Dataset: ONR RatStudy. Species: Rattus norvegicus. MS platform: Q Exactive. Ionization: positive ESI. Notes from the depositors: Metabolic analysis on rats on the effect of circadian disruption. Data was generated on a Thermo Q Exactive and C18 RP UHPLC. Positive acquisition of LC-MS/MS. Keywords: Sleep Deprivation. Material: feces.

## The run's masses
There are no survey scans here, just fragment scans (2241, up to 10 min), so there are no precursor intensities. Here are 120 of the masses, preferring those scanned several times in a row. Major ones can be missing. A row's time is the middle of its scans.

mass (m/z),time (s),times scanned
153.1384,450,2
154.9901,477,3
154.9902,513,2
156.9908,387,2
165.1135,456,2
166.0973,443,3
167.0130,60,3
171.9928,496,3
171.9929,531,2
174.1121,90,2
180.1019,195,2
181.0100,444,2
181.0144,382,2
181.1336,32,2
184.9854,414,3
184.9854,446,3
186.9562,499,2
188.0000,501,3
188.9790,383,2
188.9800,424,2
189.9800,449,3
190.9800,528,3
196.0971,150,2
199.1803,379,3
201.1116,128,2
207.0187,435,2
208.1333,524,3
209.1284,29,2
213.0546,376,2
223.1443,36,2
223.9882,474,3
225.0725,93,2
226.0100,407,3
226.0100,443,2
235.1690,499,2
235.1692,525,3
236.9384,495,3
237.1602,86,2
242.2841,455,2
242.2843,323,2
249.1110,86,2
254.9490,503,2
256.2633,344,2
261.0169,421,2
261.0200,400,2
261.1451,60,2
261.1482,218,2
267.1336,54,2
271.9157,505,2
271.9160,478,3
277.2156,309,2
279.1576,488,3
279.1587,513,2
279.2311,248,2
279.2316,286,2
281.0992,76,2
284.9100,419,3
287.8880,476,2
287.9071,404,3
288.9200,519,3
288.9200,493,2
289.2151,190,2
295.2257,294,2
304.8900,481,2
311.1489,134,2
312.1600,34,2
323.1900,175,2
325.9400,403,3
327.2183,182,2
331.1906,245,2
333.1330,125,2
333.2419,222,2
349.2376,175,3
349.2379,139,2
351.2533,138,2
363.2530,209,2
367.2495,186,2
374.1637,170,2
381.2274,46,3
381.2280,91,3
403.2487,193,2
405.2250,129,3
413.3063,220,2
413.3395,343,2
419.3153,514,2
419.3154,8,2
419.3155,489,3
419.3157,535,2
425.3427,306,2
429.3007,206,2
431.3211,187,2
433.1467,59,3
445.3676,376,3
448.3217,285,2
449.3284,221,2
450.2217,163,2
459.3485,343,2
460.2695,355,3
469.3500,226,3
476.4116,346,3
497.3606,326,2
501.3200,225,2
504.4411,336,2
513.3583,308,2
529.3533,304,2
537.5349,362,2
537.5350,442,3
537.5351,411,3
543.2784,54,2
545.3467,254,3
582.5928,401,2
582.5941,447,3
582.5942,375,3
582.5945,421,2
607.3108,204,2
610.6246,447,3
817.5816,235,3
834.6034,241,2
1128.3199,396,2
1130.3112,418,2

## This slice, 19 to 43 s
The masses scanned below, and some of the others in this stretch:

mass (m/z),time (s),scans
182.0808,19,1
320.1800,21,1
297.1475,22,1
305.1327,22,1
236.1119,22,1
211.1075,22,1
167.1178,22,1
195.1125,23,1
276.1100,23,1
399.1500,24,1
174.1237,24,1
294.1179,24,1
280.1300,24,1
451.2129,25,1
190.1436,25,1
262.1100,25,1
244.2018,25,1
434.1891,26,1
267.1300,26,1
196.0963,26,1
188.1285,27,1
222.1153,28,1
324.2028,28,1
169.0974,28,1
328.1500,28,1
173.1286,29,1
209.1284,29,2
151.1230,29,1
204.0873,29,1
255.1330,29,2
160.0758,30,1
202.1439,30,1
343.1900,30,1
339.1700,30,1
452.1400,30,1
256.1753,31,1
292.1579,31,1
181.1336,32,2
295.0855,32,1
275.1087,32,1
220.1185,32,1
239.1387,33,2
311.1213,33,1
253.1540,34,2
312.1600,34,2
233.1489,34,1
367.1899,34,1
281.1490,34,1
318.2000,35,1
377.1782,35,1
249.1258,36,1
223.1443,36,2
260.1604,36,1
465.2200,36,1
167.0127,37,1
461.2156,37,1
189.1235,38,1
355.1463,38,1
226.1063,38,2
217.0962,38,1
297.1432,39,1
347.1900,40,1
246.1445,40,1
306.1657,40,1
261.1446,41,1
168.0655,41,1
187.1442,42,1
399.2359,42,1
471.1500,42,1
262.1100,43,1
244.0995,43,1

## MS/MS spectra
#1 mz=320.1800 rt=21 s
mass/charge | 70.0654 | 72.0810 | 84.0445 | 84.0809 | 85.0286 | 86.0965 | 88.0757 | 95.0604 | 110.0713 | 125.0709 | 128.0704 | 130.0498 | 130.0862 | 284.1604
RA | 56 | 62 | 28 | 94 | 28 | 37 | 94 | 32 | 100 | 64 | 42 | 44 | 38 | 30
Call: Mass differences fit 2 H2O to 284.1604. Ranked ion formulas (unconfirmed): C13H26N3O6+ 0.55. If right, neutral C13H25N3O6, [M+H]+. If C13H26N3O6+: fragment formulas: 284.1604 C13H22N3O4+, 130.0862 C6H12NO2+, 130.0498 C5H8NO3+, 128.0704 C6H10NO2+, 125.0709 C6H9N2O+, 110.0713 C5H8N3+, 95.0604 C5H7N2+, 88.0757 C4H10NO+, 86.0965 C5H12N+, 85.0286 C4H5O2+, 84.0809 C5H10N+, 84.0445 C4H6NO+, 72.0810 C4H10N+, 70.0654 C4H8N+.

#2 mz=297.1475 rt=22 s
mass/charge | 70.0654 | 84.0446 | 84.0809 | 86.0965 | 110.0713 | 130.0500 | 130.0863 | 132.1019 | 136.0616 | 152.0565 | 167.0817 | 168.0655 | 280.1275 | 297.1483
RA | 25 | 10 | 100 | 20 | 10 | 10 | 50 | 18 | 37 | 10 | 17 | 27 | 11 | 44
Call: By mass alone: 86.0965 C5H12N+, 84.0809 C5H10N+, 84.0446 C4H6NO+, 70.0654 C4H8N+.

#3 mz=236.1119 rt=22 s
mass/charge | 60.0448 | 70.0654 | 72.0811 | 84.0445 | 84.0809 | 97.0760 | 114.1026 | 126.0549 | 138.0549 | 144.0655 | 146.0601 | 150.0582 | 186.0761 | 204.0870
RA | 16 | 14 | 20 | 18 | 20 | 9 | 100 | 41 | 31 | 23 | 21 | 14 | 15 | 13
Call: The ion is C9H18NO6+. Class: Organooxygen compounds.
Peak formulas, by exact mass: 60.0448 C2H6NO+; 70.0654 C4H8N+; 72.0811 C4H10N+; 84.0445 C4H6NO+; 84.0809 C5H10N+; 126.0549 C6H8NO2+; 138.0549 C7H8NO2+; 144.0655 C6H10NO3+ loss of C3H8O3; 146.0601 C9H8NO+; 186.0761 C8H12NO4+; 204.0870 C8H14NO5+ loss of CH4O

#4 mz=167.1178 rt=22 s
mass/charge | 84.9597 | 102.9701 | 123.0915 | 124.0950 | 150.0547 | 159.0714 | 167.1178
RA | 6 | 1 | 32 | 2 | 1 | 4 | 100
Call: Best ion formula, uncertain: C9H15N2O+.
Peak formulas, by exact mass: 123.0915 C7H11N2+ loss of C2H4O; 167.1178 C9H15N2O+ precursor

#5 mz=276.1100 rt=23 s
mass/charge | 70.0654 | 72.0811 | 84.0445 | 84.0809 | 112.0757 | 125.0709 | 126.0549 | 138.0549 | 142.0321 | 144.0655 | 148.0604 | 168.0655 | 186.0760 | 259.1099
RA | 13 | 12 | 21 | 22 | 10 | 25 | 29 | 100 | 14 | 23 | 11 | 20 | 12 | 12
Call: Best ion formula, uncertain: C11H18NO7+.
Peak formulas, by exact mass: 70.0654 C4H8N+; 72.0811 C4H10N+; 84.0445 C4H6NO+; 84.0809 C5H10N+; 112.0757 C6H10NO+; 126.0549 C6H8NO2+; 138.0549 C7H8NO2+; 144.0655 C6H10NO3+; 148.0604 C5H10NO4+; 168.0655 C8H10NO3+; 186.0760 C8H12NO4+ loss of C3H6O3
Candidates for C11H19NO8 [M+H-H2O]+, with the chance of each: N-Acetylmuramic Acid, CC(=O)NC1C(O)OC(CO)C(O)C1OC(C)C(=O)O: 0.17; other: 0.83

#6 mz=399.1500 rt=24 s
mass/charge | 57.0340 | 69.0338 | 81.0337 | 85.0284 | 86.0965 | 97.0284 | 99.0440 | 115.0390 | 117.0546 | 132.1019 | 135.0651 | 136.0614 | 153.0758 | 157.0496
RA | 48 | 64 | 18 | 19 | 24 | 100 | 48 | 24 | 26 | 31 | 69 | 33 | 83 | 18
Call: By mass alone: 117.0546 C5H9O3+, 115.0390 C5H7O3+, 86.0965 C5H12N+, 85.0284 C4H5O2+, 81.0337 C5H5O+, 69.0338 C4H5O+, 57.0340 C3H5O+. Ranked ion formulas (unconfirmed): C16H23N4O8+ 0.12.

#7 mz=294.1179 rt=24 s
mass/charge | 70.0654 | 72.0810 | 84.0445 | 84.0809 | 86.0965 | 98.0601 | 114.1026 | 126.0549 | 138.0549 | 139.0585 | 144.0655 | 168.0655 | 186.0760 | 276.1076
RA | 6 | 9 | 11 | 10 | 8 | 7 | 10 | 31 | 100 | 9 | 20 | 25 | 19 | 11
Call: [M+H]+ of C11H19NO8; best candidate, uncertain: N-Acetylmuramic Acid, CC(=O)NC1C(O)OC(CO)C(O)C1OC(C)C(=O)O. Class: Organooxygen compounds.
Peak formulas, by exact mass: 70.0654 C4H8N+; 72.0810 C4H10N+; 84.0445 C4H6NO+; 84.0809 C5H10N+; 86.0965 C5H12N+; 98.0601 C5H8NO+; 126.0549 C6H8NO2+; 138.0549 C7H8NO2+; 144.0655 C6H10NO3+; 168.0655 C8H10NO3+; 186.0760 C8H12NO4+; 276.1076 C11H18NO7+ loss of H2O
Candidates for C11H19NO8 [M+H]+, with the chance of each: N-Acetylmuramic Acid, CC(=O)NC1C(O)OC(CO)C(O)C1OC(C)C(=O)O: 0.67; other: 0.33

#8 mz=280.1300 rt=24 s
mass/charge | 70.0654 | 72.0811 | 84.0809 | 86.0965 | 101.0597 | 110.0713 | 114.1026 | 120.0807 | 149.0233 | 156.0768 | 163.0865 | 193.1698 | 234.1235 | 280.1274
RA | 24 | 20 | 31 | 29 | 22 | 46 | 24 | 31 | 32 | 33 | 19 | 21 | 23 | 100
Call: Ranked ion formulas (unconfirmed): C13H18N3O4+ 0.75. If right, neutral C13H17N3O4, [M+H]+. If C13H18N3O4+: fragment formulas: 234.1235 C12H16N3O2+, 163.0865 C9H11N2O+, 156.0768 C6H10N3O2+, 149.0233 C8H5O3+, 120.0807 C8H10N+, 114.1026 C5H12N3+, 110.0713 C5H8N3+, 101.0597 C5H9O2+, 86.0965 C5H12N+, 84.0809 C5H10N+, 72.0811 C4H10N+, 70.0654 C4H8N+.

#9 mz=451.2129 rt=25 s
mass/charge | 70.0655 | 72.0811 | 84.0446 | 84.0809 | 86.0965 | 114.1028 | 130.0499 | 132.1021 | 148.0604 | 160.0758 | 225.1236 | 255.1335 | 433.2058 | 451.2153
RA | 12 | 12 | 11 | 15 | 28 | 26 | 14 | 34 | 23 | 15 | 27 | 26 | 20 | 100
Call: By mass alone: 132.1021 C6H14NO2+, 130.0499 C5H8NO3+, 86.0965 C5H12N+, 84.0809 C5H10N+, 84.0446 C4H6NO+, 72.0811 C4H10N+, 70.0655 C4H8N+.

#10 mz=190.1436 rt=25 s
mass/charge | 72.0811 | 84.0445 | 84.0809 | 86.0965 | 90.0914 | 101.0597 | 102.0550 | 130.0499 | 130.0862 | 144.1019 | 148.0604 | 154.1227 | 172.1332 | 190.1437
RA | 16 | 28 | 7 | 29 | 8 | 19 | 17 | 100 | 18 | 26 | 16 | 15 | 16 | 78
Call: C9H20NO3+; most likely C9H19NO3 as [M+H]+. No structure assigned.
Peak formulas, by exact mass: 72.0811 C4H10N+; 84.0445 C4H6NO+; 84.0809 C5H10N+; 86.0965 C5H12N+; 90.0914 C4H12NO+; 101.0597 C5H9O2+ loss of C4H11NO; 102.0550 C4H8NO2+ loss of C5H12O; 130.0862 C6H12NO2+ loss of C3H8O; 144.1019 C7H14NO2+ loss of C2H6O; 154.1227 C9H16NO+ loss of 2 H2O; 172.1332 C9H18NO2+ loss of H2O; 190.1437 C9H20NO3+ precursor

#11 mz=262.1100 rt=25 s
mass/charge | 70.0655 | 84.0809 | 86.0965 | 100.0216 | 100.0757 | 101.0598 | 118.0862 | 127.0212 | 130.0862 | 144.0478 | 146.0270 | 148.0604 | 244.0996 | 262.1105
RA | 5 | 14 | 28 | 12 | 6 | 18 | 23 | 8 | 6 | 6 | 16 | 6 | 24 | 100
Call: Best ion formula, uncertain: C11H20NO4S+. A better scan would help confirm this.
Peak formulas, by exact mass: 70.0655 C4H8N+; 84.0809 C5H10N+; 86.0965 C5H12N+; 100.0216 C4H6NS+; 100.0757 C5H10NO+; 101.0598 C5H9O2+; 118.0862 C5H12NO2+; 127.0212 C6H7OS+; 130.0862 C6H12NO2+; 144.0478 C6H10NOS+; 146.0270 C5H8NO2S+; 148.0604 C5H10NO4+; 244.0996 C11H18NO3S+ loss of H2O; 262.1105 C11H20NO4S+ precursor

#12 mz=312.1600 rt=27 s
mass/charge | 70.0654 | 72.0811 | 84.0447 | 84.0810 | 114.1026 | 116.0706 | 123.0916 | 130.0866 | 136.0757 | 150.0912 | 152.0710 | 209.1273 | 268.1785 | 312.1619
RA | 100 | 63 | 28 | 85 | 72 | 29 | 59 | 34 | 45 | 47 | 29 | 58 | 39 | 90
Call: By mass alone: 152.0710 C8H10NO2+, 130.0866 C6H12NO2+, 123.0916 C7H11N2+, 116.0706 C5H10NO2+, 84.0810 C5H10N+, 84.0447 C4H6NO+, 72.0811 C4H10N+, 70.0654 C4H8N+.

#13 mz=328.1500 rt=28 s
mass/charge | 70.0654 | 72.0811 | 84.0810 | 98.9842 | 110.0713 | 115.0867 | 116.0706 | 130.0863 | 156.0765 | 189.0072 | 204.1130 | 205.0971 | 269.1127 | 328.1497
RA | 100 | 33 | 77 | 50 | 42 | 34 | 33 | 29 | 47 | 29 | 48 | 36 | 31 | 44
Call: Best ion formula, uncertain: C14H22N3O6+.
Peak formulas, by exact mass: 70.0654 C4H8N+; 72.0811 C4H10N+; 84.0810 C5H10N+; 110.0713 C5H8N3+; 115.0867 C5H11N2O+; 116.0706 C5H10NO2+; 130.0863 C6H12NO2+; 156.0765 C6H10N3O2+; 204.1130 C11H14N3O+; 205.0971 C11H13N2O2+; 269.1127 C12H17N2O5+ loss of C2H5NO; 328.1497 C14H22N3O6+ precursor

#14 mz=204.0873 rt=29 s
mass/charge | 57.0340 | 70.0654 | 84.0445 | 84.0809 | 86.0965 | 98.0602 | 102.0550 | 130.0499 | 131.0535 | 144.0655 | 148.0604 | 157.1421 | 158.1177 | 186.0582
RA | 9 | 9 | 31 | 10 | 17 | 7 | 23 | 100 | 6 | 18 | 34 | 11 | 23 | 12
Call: [M+H]+ of C8H13NO5; a weak lead is 2-(propanoylamino)pentanedioic acid, CCC(=O)NC(CCC(=O)O)C(=O)O or something close to it. Class: Carboxylic acids and derivatives.
Peak formulas, by exact mass: 57.0340 C3H5O+; 70.0654 C4H8N+; 84.0445 C4H6NO+; 84.0809 C5H10N+; 86.0965 C5H12N+; 98.0602 C5H8NO+; 102.0550 C4H8NO2+; 130.0499 C5H8NO3+ loss of C3H6O2; 144.0655 C6H10NO3+ loss of C2H4O2; 148.0604 C5H10NO4+ loss of C3H4O
Candidates for C8H13NO5 [M+H]+, with the chance of each: 2-(propanoylamino)pentanedioic acid, CCC(=O)NC(CCC(=O)O)C(=O)O: 0.41; other: 0.59

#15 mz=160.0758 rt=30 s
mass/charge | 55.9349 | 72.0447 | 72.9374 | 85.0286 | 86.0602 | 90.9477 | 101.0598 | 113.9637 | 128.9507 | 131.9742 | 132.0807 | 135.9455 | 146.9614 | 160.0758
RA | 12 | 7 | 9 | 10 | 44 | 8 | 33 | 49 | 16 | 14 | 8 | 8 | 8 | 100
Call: C10H10NO+; most likely C10H9NO as [M+H]+. No structure assigned.

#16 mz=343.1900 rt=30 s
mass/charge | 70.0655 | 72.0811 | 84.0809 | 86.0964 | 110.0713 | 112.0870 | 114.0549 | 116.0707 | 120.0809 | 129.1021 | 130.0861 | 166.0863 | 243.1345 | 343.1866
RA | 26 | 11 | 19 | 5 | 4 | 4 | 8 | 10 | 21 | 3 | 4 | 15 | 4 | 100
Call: By mass alone: 120.0809 C8H10N+, 116.0707 C5H10NO2+, 114.0549 C5H8NO2+, 86.0964 C5H12N+, 84.0809 C5H10N+, 72.0811 C4H10N+, 70.0655 C4H8N+.

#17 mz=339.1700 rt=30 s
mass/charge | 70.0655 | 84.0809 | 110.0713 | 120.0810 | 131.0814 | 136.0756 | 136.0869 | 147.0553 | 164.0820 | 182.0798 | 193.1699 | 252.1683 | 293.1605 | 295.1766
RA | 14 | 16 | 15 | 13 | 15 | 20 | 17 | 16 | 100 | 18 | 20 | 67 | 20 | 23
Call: By mass alone: 131.0814 C5H11N2O2+, 120.0810 C8H10N+, 84.0809 C5H10N+, 70.0655 C4H8N+.

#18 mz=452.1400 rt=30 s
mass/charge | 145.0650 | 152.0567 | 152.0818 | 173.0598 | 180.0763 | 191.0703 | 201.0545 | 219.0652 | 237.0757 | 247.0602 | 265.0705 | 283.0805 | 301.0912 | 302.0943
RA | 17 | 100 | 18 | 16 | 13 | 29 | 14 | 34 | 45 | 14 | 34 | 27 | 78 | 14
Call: Best ion formula, uncertain: C18H22N5O9+.
Peak formulas, by exact mass: 145.0650 C10H9O+; 152.0567 C5H6N5O+; 152.0818 C7H10N3O+; 173.0598 C11H9O2+; 180.0763 C8H10N3O2+; 191.0703 C11H11O3+; 201.0545 C12H9O3+; 265.0705 C13H13O6+; 283.0805 C13H15O7+

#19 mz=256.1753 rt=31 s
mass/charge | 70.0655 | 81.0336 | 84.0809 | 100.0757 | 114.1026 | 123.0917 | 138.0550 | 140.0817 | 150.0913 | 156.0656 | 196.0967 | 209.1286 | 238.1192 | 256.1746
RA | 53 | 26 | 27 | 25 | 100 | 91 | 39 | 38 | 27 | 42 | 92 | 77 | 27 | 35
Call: By mass alone: 123.0917 C7H11N2+. Ranked ion formulas (unconfirmed): C11H22N5O2+ 0.33.

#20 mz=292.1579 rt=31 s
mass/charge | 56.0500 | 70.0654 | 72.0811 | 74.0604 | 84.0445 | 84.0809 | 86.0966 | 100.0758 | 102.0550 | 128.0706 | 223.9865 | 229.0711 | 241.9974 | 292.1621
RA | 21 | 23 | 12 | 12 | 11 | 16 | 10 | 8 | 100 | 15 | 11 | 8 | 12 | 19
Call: Ranked ion formulas (unconfirmed): C13H26NO4S+ 0.50. If right, neutral C13H25NO4S, [M+H]+. If C13H26NO4S+: fragments: 128.0706 C6H10NO2+, 102.0550 C4H8NO2+, 100.0758 C5H10NO+, 86.0966 C5H12N+, 84.0809 C5H10N+, 84.0445 C4H6NO+, 74.0604 C3H8NO+, 72.0811 C4H10N+, 70.0654 C4H8N+, 56.0500 C3H6N+.

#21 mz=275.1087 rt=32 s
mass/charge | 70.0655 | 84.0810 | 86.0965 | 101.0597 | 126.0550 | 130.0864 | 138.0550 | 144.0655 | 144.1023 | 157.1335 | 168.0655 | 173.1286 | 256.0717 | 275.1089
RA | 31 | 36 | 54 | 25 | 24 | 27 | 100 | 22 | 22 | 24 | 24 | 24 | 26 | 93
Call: Possibly a dimer of the ion at 138.0550. By mass alone: 70.0655 C4H8N+.

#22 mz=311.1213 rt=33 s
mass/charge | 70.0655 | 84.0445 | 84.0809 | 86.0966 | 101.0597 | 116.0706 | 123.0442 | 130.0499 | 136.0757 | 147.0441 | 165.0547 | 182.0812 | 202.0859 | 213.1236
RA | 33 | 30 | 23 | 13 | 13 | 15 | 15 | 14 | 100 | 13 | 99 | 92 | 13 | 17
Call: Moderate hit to Glutamyltyrosine, c1cc(CC(N=C(O)CCC(N)C(=O)O)C(=O)O)ccc1O; C14H18N2O6 as [M+H]+. The formula is firmer than the structure. Could also be alpha-Glutamyl-Tyrosine (NC(CCC(=O)O)C(=O)NC(Cc1ccc(O)cc1)C(=O)O). (Carboxylic acids and derivatives).
Peak formulas, by exact mass: 84.0445 C4H6NO+; 123.0442 C7H7O2+; 130.0499 C5H8NO3+; 136.0757 C8H10NO+; 147.0441 C9H7O2+; 165.0547 C9H9O3+; 182.0812 C9H12NO3+; 202.0859 C12H12NO2+

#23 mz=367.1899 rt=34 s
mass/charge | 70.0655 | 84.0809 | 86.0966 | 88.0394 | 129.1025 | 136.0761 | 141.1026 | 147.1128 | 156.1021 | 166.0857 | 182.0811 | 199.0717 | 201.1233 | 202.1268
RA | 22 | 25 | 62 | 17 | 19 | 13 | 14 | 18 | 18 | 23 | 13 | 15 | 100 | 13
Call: By mass alone: 147.1128 C6H15N2O2+, 141.1026 C7H13N2O+, 136.0761 C8H10NO+, 129.1025 C6H13N2O+, 88.0394 C3H6NO2+, 86.0966 C5H12N+, 84.0809 C5H10N+, 70.0655 C4H8N+. Ranked ion formulas (unconfirmed): C15H31N2O6S+ 0.22.

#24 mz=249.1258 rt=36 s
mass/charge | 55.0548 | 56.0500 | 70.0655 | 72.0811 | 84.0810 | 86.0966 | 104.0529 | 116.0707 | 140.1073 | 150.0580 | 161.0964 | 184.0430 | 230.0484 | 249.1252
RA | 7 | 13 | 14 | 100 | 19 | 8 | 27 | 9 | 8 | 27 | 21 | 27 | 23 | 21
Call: C10H21N2O3S+; most likely C10H20N2O3S as [M+H]+. No structure assigned. Class: Carboxylic acids and derivatives.
Peak formulas, by exact mass: 55.0548 C4H7+; 56.0500 C3H6N+; 70.0655 C4H8N+; 72.0811 C4H10N+; 84.0810 C5H10N+; 86.0966 C5H12N+; 104.0529 C4H10NS+; 116.0707 C5H10NO2+; 140.1073 C8H14NO+; 150.0580 C5H12NO2S+ loss of C5H9NO; 249.1252 C10H21N2O3S+ precursor
Candidates for C10H20N2O3S [M+H]+, with the chance of each: CSCCC(NC(=O)C(N)C(C)C)C(=O)O: 0.27; other: 0.73

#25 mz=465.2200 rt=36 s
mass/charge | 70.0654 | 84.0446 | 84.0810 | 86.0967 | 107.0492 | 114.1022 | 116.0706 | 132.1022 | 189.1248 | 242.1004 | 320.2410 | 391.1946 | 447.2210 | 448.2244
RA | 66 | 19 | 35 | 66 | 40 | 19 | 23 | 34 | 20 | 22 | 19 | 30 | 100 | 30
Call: By mass alone: 132.1022 C6H14NO2+, 116.0706 C5H10NO2+, 114.1022 C5H12N3+, 86.0967 C5H12N+, 84.0810 C5H10N+, 84.0446 C4H6NO+, 70.0654 C4H8N+.

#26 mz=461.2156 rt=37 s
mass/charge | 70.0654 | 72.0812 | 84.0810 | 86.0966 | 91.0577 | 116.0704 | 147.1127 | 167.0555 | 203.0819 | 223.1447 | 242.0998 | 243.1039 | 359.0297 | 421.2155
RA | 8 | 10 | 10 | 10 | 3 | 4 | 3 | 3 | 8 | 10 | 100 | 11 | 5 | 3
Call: By mass alone: 86.0966 C5H12N+, 84.0810 C5H10N+, 72.0812 C4H10N+, 70.0654 C4H8N+.

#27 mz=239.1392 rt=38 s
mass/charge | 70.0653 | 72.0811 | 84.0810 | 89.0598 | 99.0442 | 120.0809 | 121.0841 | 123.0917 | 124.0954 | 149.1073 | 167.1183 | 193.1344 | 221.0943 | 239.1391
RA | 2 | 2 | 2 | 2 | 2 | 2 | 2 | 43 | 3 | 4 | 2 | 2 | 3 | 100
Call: C12H19N2O3+; most likely C12H18N2O3 as [M+H]+. No structure assigned.
Peak formulas, by exact mass: 70.0653 C4H8N+; 72.0811 C4H10N+; 84.0810 C5H10N+; 99.0442 C5H7O2+; 123.0917 C7H11N2+; 149.1073 C9H13N2+ loss of C3H6O3; 167.1183 C9H15N2O+ loss of C3H4O2; 239.1391 C12H19N2O3+ precursor

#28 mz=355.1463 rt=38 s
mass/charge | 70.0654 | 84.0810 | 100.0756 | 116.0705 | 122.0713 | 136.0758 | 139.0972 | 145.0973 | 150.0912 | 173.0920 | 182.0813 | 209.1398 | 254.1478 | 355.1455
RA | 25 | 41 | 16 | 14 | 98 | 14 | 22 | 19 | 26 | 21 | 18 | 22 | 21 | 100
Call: By mass alone: 139.0972 C6H11N4+, 116.0705 C5H10NO2+, 84.0810 C5H10N+, 70.0654 C4H8N+.

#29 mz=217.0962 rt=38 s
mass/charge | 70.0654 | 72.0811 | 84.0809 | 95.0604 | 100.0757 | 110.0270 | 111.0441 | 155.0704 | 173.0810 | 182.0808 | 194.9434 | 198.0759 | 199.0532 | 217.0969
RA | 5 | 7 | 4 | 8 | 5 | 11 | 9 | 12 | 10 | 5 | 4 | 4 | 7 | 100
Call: By mass alone: 95.0604 C5H7N2+, 84.0809 C5H10N+, 72.0811 C4H10N+, 70.0654 C4H8N+.

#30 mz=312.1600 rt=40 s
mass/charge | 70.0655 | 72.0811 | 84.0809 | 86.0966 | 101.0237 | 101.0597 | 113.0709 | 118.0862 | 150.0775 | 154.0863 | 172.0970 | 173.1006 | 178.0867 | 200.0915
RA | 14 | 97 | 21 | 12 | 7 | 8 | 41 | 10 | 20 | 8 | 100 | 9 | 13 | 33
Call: By mass alone: 118.0862 C5H12NO2+, 113.0709 C5H9N2O+, 101.0237 C4H5O3+, 86.0966 C5H12N+, 84.0809 C5H10N+, 72.0811 C4H10N+, 70.0655 C4H8N+.

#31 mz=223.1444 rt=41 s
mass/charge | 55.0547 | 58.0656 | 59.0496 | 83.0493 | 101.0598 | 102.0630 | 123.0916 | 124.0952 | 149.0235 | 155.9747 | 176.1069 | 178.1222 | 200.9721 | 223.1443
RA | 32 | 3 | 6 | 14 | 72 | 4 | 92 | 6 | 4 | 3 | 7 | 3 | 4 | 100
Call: The ion is C12H19N2O2+.
Peak formulas, by exact mass: 55.0547 C4H7+; 59.0496 C3H7O+; 83.0493 C5H7O+; 101.0598 C5H9O2+; 123.0916 C7H11N2+; 176.1069 C11H14NO+ loss of CH5NO; 223.1443 C12H19N2O2+ precursor

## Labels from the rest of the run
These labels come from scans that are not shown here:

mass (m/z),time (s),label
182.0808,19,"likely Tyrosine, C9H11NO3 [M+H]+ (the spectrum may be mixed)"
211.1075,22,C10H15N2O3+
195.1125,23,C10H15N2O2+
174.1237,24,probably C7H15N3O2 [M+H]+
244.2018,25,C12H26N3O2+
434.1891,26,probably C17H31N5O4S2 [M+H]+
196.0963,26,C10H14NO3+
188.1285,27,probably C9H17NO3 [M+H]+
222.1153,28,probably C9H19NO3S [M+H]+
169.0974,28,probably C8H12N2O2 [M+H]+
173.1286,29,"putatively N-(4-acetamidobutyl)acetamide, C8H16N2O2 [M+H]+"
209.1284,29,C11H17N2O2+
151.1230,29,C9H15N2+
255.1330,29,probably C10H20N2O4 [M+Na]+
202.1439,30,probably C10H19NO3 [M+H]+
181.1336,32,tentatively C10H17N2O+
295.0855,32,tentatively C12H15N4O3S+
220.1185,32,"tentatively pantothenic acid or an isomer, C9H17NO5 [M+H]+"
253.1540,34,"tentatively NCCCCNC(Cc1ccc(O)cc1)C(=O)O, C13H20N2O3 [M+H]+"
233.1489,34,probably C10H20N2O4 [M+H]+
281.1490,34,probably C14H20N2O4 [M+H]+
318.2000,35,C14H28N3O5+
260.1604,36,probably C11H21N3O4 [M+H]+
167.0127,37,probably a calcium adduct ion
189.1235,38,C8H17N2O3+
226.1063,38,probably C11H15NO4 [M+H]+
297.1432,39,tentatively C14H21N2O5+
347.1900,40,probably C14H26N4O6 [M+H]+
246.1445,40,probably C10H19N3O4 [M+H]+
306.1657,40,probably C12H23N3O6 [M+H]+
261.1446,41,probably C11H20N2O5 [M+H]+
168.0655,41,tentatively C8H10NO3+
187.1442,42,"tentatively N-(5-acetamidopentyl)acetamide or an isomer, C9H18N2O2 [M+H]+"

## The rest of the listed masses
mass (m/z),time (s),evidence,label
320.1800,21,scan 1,no label
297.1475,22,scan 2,no label
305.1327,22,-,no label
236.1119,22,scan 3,C9H18NO6+
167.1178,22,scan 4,tentatively C9H15N2O+
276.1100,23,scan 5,tentatively C11H18NO7+
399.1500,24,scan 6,no label
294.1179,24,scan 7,"tentatively N-Acetylmuramic Acid, C11H19NO8 [M+H]+"
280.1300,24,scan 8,no label
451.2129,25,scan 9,no label
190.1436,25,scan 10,probably C9H19NO3 [M+H]+
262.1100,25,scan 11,tentatively C11H20NO4S+
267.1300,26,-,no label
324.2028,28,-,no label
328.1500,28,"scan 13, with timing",probably [M+NH4]+ of the molecule that gives 311.1213 (tentatively Glutamyltyrosine or an isomer)
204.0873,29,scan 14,"tentatively 2-(propanoylamino)pentanedioic acid or an isomer, C8H13NO5 [M+H]+"
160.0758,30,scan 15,probably C10H9NO [M+H]+
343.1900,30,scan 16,no label
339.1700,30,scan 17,no label
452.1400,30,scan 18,tentatively C18H22N5O9+
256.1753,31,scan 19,no label
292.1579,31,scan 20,no label
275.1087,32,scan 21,no label
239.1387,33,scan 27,probably C12H18N2O3 [M+H]+
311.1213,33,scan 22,"tentatively Glutamyltyrosine or an isomer, C14H18N2O6 [M+H]+"
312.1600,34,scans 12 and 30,no label
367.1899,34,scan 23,no label
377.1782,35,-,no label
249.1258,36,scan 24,probably C10H20N2O3S [M+H]+
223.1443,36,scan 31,C12H19N2O2+
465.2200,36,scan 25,no label
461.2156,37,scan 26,no label
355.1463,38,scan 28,no label
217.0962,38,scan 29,no label
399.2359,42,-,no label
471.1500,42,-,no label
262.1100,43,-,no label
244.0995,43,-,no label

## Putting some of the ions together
- At 33 s, 2 masses probably come from one molecule, tentatively Glutamyltyrosine or an isomer (C14H18N2O6): 311.1213 [M+H]+ and 328.1500 [M+NH4]+.